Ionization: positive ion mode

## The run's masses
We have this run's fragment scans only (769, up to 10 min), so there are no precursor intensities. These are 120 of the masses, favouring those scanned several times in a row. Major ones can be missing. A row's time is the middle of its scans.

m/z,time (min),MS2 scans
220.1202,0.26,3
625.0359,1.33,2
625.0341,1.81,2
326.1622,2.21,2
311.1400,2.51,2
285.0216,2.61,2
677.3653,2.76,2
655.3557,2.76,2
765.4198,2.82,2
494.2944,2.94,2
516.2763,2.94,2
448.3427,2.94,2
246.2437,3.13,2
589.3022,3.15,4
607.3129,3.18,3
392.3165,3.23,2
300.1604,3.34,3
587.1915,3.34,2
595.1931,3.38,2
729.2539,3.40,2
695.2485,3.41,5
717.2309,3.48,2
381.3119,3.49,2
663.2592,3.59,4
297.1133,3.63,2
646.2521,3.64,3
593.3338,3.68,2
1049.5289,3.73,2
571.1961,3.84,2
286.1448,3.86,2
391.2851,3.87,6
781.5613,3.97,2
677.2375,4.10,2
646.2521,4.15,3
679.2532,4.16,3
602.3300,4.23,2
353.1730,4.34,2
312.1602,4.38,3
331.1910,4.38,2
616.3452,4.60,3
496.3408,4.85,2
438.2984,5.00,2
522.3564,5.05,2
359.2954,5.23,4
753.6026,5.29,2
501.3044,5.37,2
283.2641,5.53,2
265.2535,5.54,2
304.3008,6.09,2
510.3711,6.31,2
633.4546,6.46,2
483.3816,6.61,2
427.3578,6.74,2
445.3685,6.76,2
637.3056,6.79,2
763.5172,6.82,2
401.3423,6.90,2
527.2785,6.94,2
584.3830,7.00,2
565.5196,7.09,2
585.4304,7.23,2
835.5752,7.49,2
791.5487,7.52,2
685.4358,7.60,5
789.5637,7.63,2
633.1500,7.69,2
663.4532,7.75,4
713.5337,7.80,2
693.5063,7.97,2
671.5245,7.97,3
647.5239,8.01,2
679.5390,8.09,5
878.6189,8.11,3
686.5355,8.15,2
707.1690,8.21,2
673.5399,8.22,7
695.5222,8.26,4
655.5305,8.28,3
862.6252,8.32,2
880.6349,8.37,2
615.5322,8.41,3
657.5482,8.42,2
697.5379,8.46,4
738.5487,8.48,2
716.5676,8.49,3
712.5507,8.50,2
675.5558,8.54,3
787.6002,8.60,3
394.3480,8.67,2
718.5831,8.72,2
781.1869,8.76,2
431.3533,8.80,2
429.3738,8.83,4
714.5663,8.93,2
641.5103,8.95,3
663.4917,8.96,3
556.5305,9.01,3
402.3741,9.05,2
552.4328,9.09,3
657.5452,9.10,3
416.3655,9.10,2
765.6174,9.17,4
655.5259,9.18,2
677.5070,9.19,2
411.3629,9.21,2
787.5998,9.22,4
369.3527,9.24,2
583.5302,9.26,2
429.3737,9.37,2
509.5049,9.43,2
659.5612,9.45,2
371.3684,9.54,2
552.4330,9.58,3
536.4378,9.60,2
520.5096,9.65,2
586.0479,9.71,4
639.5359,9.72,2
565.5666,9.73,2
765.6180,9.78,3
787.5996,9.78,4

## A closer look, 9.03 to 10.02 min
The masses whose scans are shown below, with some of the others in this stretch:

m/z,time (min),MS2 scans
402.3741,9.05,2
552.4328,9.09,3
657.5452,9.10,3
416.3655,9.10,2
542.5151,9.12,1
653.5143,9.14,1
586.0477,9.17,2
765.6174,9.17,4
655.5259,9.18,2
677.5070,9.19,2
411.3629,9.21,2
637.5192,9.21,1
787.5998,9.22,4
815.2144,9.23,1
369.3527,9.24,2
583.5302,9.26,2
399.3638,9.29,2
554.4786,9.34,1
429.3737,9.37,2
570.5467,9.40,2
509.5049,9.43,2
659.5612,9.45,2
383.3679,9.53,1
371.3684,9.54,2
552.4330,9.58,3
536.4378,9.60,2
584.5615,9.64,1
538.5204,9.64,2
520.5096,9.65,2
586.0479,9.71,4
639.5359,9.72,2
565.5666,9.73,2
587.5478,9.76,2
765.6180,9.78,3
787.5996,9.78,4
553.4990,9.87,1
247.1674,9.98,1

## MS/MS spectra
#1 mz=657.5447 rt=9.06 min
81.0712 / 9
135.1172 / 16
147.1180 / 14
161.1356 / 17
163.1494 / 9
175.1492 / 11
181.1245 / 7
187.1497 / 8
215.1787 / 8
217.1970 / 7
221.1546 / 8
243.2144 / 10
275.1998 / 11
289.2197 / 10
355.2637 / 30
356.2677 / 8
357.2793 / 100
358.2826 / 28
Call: Likely formula C42H72O5 ([M+H]+, ion C42H73O5+). (p = 0.78). Class: Steroids and steroid derivatives.
Assigned peaks:
- 81.0712: C6H9+
- 135.1172: C10H15+
- 147.1180: C11H15+
- 163.1494: C12H19+
- 175.1492: C13H19+
- 187.1497: C14H19+
- 217.1970: C16H25+
- 221.1546: C14H21O2+
- 355.2637: C24H35O2+
- 357.2793: C24H37O2+

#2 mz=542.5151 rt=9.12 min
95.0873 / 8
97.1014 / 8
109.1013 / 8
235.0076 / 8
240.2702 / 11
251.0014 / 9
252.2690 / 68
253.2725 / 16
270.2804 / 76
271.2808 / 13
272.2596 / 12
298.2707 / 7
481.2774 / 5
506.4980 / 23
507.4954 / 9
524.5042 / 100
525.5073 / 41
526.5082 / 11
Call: Likely formula C33H67NO4 ([M+H]+, ion C33H68NO4+). (p = 0.97). Class: Sphingolipids.
Assigned peaks:
- 97.1014: C7H13+
- 109.1013: C8H13+
- 240.2702: C16H34N+
- 252.2690: C17H34N+
- 270.2804: C17H36NO+
- 272.2596: C16H34NO2+
- 506.4980: C33H64NO2+ (loss of 2 H2O)
- 524.5042: C33H66NO3+ (loss of H2O)

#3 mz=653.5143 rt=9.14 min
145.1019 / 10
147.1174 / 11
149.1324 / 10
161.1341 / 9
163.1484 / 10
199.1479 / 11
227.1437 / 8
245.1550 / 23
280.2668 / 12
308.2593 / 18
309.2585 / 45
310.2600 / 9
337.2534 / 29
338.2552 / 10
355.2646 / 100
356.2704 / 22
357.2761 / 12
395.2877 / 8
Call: Likely formula C42H68O5 ([M+H]+, ion C42H69O5+). (p = 0.89). Class: Steroids and steroid derivatives.
Assigned peaks:
- 145.1019: C11H13+
- 147.1174: C11H15+
- 149.1324: C11H17+
- 161.1341: C12H17+
- 163.1484: C12H19+
- 227.1437: C16H19O+
- 245.1550: C16H21O2+
- 309.2585: C23H33+
- 337.2534: C24H33O+
- 355.2646: C24H35O2+
Possible structures for C42H68O5 [M+H]+ (probability):
- 0.21 CCCCCC=CCC=CCCCCCCCC(=O)OC1CCC2(C)C(CCC3C2CC(=O)C2(C)C(C(C)CCC(=O)O)CCC32)C1 (in silico)
- 0.79 not listed

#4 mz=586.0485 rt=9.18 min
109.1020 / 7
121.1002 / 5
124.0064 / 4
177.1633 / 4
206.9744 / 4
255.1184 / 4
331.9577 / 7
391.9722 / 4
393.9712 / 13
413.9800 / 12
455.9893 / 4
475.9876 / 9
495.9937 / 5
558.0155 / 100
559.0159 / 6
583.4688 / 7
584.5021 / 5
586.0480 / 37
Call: Ranked ion formulas (unconfirmed): C15H23N3NaO16P2+ 0.22. By mass alone: 109.1020 C8H13+.

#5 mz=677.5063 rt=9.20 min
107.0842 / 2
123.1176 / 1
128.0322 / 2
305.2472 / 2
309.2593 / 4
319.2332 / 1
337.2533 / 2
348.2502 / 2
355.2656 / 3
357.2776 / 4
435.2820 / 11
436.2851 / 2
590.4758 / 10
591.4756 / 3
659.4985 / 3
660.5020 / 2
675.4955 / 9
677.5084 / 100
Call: Likely formula C37H70N2O7 ([M+Na]+, ion C37H70N2NaO7+). (p = 0.93). Class: Carboxylic acids and derivatives.
Assigned peaks:
- 123.1176: C9H15+
- 128.0322: C3H7NNaO3+
- 305.2472: C18H34NaO2+
- 309.2593: C23H33+
- 355.2656: C24H35O2+
- 590.4758: C34H65NNaO5+ (loss of C3H5NO2)
- 659.4985: C37H68N2NaO6+ (loss of H2O)
- 677.5084: C37H70N2NaO7+ precursor
Possible structures for C37H70N2O7 [M+Na]+ (probability):
- 0.48 CC(C)CCCCCCCCCCCC(=O)OC(CCCCCCCCCCCC(C)C)CC(=O)NCC(=O)NC(CO)C(=O)O
- 0.11 NAGlySer 15:0/17:0, CCCCCCCCCCCCCCC(=O)OC(CCCCCCCC)CCCCCCCC(=O)NCC(=O)NC(CO)C(=O)O
- 0.06 CCCC(C)CCCCCCCCCC(CC(=O)NCC(=O)NC(CO)C(=O)O)OC(=O)CCCCCCCCCCCC(C)C
- 0.35 not listed

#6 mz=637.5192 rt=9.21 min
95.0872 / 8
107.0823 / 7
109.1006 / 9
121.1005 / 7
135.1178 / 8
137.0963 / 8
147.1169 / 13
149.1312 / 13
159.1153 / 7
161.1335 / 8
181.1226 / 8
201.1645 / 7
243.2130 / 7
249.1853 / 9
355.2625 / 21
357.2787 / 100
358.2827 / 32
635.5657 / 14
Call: Ion formula probably C42H69O4+. This scan alone may not settle the call.

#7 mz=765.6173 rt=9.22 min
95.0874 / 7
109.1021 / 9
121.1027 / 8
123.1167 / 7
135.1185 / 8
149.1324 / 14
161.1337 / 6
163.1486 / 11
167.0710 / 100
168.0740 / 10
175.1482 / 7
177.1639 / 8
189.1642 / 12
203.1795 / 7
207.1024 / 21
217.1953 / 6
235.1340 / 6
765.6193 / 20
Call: By mass alone: 163.1486 C12H19+, 161.1337 C12H17+, 135.1185 C10H15+, 123.1167 C9H15+, 121.1027 C9H13+, 109.1021 C8H13+.

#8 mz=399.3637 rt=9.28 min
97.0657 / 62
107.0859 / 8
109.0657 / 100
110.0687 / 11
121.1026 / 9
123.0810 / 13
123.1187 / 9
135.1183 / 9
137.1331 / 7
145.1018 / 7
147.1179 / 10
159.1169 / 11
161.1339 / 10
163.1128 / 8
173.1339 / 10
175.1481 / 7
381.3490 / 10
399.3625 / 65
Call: Tentatively campest-4-en-3-one, CC(C)C(C)CCC(C)C1CCC2C3CCC4=CC(=O)CCC4(C)C3CCC12C (C28H46O, [M+H]+). (p = 0.68). Class: Steroids and steroid derivatives.
Assigned peaks:
- 97.0657: C6H9O+
- 107.0859: C8H11+
- 109.0657: C7H9O+
- 121.1026: C9H13+
- 123.0810: C8H11O+
- 135.1183: C10H15+
- 137.1331: C10H17+
- 145.1018: C11H13+
- 147.1179: C11H15+
- 159.1169: C12H15+
- 161.1339: C12H17+
- 163.1128: C11H15O+
- 173.1339: C13H17+
- 175.1481: C13H19+
- 399.3625: C28H47O+ precursor
Possible structures for C28H46O [M+H]+ (probability):
- 0.68 campest-4-en-3-one, CC(C)C(C)CCC(C)C1CCC2C3CCC4=CC(=O)CCC4(C)C3CCC12C
- 0.03 CCC(C)CCCC(C)C1CCC2C3CCC4=CC(=O)CCC4(C)C3CCC12C
- 0.29 not listed

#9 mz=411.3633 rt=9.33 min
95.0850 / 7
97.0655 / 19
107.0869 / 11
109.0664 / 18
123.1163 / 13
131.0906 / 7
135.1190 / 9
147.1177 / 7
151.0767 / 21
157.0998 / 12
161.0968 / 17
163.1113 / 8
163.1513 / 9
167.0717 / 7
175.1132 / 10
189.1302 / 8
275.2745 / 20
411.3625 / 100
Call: Ion formula probably C29H47O+.

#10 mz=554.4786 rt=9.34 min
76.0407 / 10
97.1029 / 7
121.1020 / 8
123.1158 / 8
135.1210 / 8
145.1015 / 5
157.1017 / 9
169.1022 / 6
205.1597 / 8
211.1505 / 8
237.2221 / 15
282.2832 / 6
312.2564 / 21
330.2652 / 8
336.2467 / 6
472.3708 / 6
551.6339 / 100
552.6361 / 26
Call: Ion formula probably C33H64NO5+. Some main peaks are unassigned, so the spectrum may be mixed.

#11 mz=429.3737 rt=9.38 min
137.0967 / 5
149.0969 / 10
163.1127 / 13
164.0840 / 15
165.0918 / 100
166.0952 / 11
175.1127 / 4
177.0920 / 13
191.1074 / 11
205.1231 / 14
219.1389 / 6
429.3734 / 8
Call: Likely formula C29H48O2 ([M+H]+, ion C29H49O2+). (p = 0.74). Class: Prenol lipids.
Assigned peaks:
- 137.0967: C9H13O+
- 149.0969: C10H13O+
- 163.1127: C11H15O+
- 164.0840: C10H12O2+•
- 165.0918: C10H13O2+
- 177.0920: C11H13O2+
- 191.1074: C12H15O2+
- 205.1231: C13H17O2+
- 219.1389: C14H19O2+
- 429.3734: C29H49O2+ precursor

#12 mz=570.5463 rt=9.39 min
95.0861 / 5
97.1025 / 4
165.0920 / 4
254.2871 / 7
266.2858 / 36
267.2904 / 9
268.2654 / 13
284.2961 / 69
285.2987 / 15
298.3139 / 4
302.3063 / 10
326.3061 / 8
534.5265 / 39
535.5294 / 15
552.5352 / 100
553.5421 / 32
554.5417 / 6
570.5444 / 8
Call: Tentatively the lipid Cer 35:0;O3 (C35H71NO4, [M+H]+). (p = 0.52).
Assigned peaks:
- 95.0861: C7H11+
- 97.1025: C7H13+
- 165.0920: C10H13O2+
- 266.2858: C18H36N+
- 268.2654: C17H34NO+
- 284.2961: C18H38NO+
- 302.3063: C18H40NO2+
- 326.3061: C20H40NO2+
- 534.5265: C35H68NO2+ (loss of 2 H2O)
- 552.5352: C35H70NO3+ (loss of H2O)
- 570.5444: C35H72NO4+ precursor

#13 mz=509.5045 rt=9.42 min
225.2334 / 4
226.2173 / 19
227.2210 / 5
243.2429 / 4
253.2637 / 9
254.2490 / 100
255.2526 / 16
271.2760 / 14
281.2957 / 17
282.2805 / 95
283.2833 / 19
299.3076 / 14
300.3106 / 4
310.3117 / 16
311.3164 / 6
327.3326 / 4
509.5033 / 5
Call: Tentatively N-[2-(tetradecanoylamino)ethyl]hexadecanamide, CCCCCCCCCCCCCCCC(=O)NCCNC(=O)CCCCCCCCCCCCC or a related isomer (C32H64N2O2, [M+H]+). (p = 0.50). Class: Fatty Acyls.
Assigned peaks:
- 225.2334: C14H29N2+
- 226.2173: C14H28NO+
- 254.2490: C16H32NO+
- 271.2760: C16H35N2O+
- 281.2957: C18H37N2+
- 282.2805: C18H36NO+
- 299.3076: C18H39N2O+
- 310.3117: C20H40NO+
- 509.5033: C32H65N2O2+ precursor

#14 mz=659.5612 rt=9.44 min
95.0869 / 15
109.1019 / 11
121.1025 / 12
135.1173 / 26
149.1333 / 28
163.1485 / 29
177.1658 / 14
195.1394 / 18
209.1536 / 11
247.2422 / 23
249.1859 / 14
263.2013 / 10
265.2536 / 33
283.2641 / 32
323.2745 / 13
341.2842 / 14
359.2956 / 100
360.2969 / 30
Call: Likely formula C42H74O5 ([M+H]+, ion C42H75O5+). (p = 0.86). Class: Steroids and steroid derivatives.
Assigned peaks:
- 95.0869: C7H11+
- 109.1019: C8H13+
- 121.1025: C9H13+
- 135.1173: C10H15+
- 149.1333: C11H17+
- 163.1485: C12H19+
- 195.1394: C12H19O2+
- 247.2422: C18H31+
- 249.1859: C16H25O2+
- 263.2013: C17H27O2+
- 265.2536: C18H33O+
- 283.2641: C18H35O2+
- 323.2745: C24H35+
- 341.2842: C24H37O+
- 359.2956: C24H39O2+

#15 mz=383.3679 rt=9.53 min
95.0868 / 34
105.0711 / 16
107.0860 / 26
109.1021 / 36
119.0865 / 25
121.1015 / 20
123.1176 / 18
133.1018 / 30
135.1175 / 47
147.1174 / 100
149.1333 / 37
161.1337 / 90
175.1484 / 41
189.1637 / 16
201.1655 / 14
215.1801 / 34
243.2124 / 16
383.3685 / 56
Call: Composition C28H47+; not identified further. (p = 1.00). Class: Steroids and steroid derivatives.
Assigned peaks:
- 95.0868: C7H11+
- 105.0711: C8H9+
- 107.0860: C8H11+
- 109.1021: C8H13+
- 119.0865: C9H11+
- 121.1015: C9H13+
- 123.1176: C9H15+
- 133.1018: C10H13+
- 135.1175: C10H15+
- 147.1174: C11H15+
- 149.1333: C11H17+
- 161.1337: C12H17+
- 175.1484: C13H19+
- 201.1655: C15H21+
- 215.1801: C16H23+
- 243.2124: C18H27+
- 383.3685: C28H47+ precursor

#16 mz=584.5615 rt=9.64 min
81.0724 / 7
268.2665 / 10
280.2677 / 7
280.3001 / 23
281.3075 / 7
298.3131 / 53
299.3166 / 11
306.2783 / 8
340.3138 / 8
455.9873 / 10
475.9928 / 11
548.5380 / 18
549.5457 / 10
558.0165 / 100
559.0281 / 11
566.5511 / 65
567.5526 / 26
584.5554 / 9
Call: Ion formula probably C36H74NO4+.

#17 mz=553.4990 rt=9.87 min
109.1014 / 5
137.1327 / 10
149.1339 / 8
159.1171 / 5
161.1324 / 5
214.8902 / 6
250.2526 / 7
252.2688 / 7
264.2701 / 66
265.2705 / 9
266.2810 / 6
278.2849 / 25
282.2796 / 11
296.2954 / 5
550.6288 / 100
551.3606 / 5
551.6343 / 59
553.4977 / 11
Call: Ion formula probably C38H65O2+. This scan alone may not settle the call. Some main peaks are unassigned, so the spectrum may be mixed.

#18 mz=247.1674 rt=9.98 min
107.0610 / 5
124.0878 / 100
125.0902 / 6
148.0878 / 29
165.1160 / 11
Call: Ion formula probably C12H19N6+. (p = 0.74).
Assigned peaks:
- 107.0610: C6H7N2+
- 124.0878: C6H10N3+
- 148.0878: C8H10N3+ (loss of C4H9N3)

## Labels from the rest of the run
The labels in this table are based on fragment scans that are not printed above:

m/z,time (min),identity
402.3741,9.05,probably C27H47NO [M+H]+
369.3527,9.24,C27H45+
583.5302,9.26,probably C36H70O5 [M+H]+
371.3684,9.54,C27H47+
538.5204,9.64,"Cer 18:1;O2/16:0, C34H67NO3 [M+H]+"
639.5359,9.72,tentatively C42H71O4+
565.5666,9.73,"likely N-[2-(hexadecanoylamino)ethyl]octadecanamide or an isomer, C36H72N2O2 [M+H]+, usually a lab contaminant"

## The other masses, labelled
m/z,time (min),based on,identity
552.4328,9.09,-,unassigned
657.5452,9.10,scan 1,probably C42H72O5 [M+H]+
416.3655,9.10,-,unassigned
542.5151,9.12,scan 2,probably C33H67NO4 [M+H]+
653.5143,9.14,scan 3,probably C42H68O5 [M+H]+
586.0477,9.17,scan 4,unassigned
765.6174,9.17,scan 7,unassigned
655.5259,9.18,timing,probably [M+H]+ of the molecule that gives 677.5070 (C37H70N2O7)
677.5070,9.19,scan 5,probably C37H70N2O7 [M+Na]+
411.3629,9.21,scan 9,tentatively C29H47O+
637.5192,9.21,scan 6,tentatively C42H69O4+
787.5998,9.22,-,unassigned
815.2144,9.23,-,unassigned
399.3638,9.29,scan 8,"tentatively campest-4-en-3-one, C28H46O [M+H]+"
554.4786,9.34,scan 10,tentatively C33H64NO5+ (the spectrum may be mixed)
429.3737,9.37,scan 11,probably C29H48O2 [M+H]+
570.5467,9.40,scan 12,"tentatively Cer 35:0;O3, C35H71NO4 [M+H]+"
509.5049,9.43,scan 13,"tentatively N-[2-(tetradecanoylamino)ethyl]hexadecanamide or an isomer, C32H64N2O2 [M+H]+, usually a lab contaminant"
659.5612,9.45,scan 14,probably C42H74O5 [M+H]+
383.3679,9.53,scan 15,C28H47+
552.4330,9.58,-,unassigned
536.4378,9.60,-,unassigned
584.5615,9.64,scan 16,tentatively C36H74NO4+
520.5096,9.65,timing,probably [M+H-H2O]+ of the molecule that gives 538.5204 (Cer 18:1;O2/16:0)
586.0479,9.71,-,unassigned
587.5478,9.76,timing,"probably [M+Na]+ of the molecule that gives 565.5666 (likely N-[2-(hexadecanoylamino)ethyl]octadecanamide or an isomer), usually a lab contaminant"
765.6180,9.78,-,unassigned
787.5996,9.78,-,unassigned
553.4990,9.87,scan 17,tentatively C38H65O2+ (the spectrum may be mixed)
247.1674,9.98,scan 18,tentatively C12H19N6+

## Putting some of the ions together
- At 9.19 min, 2 masses probably come from one molecule, C37H70N2O7: 677.5070 [M+Na]+ and 655.5259 [M+H]+.
- At 9.64 min, 2 masses probably come from one molecule, Cer 18:1;O2/16:0 (C34H67NO3): 538.5204 [M+H]+ and 520.5096 [M+H-H2O]+.
- At 9.73 min, 2 masses probably come from one molecule, likely N-[2-(hexadecanoylamino)ethyl]octadecanamide or an isomer (C36H72N2O2), usually a lab contaminant: 565.5666 [M+H]+ and 587.5478 [M+Na]+.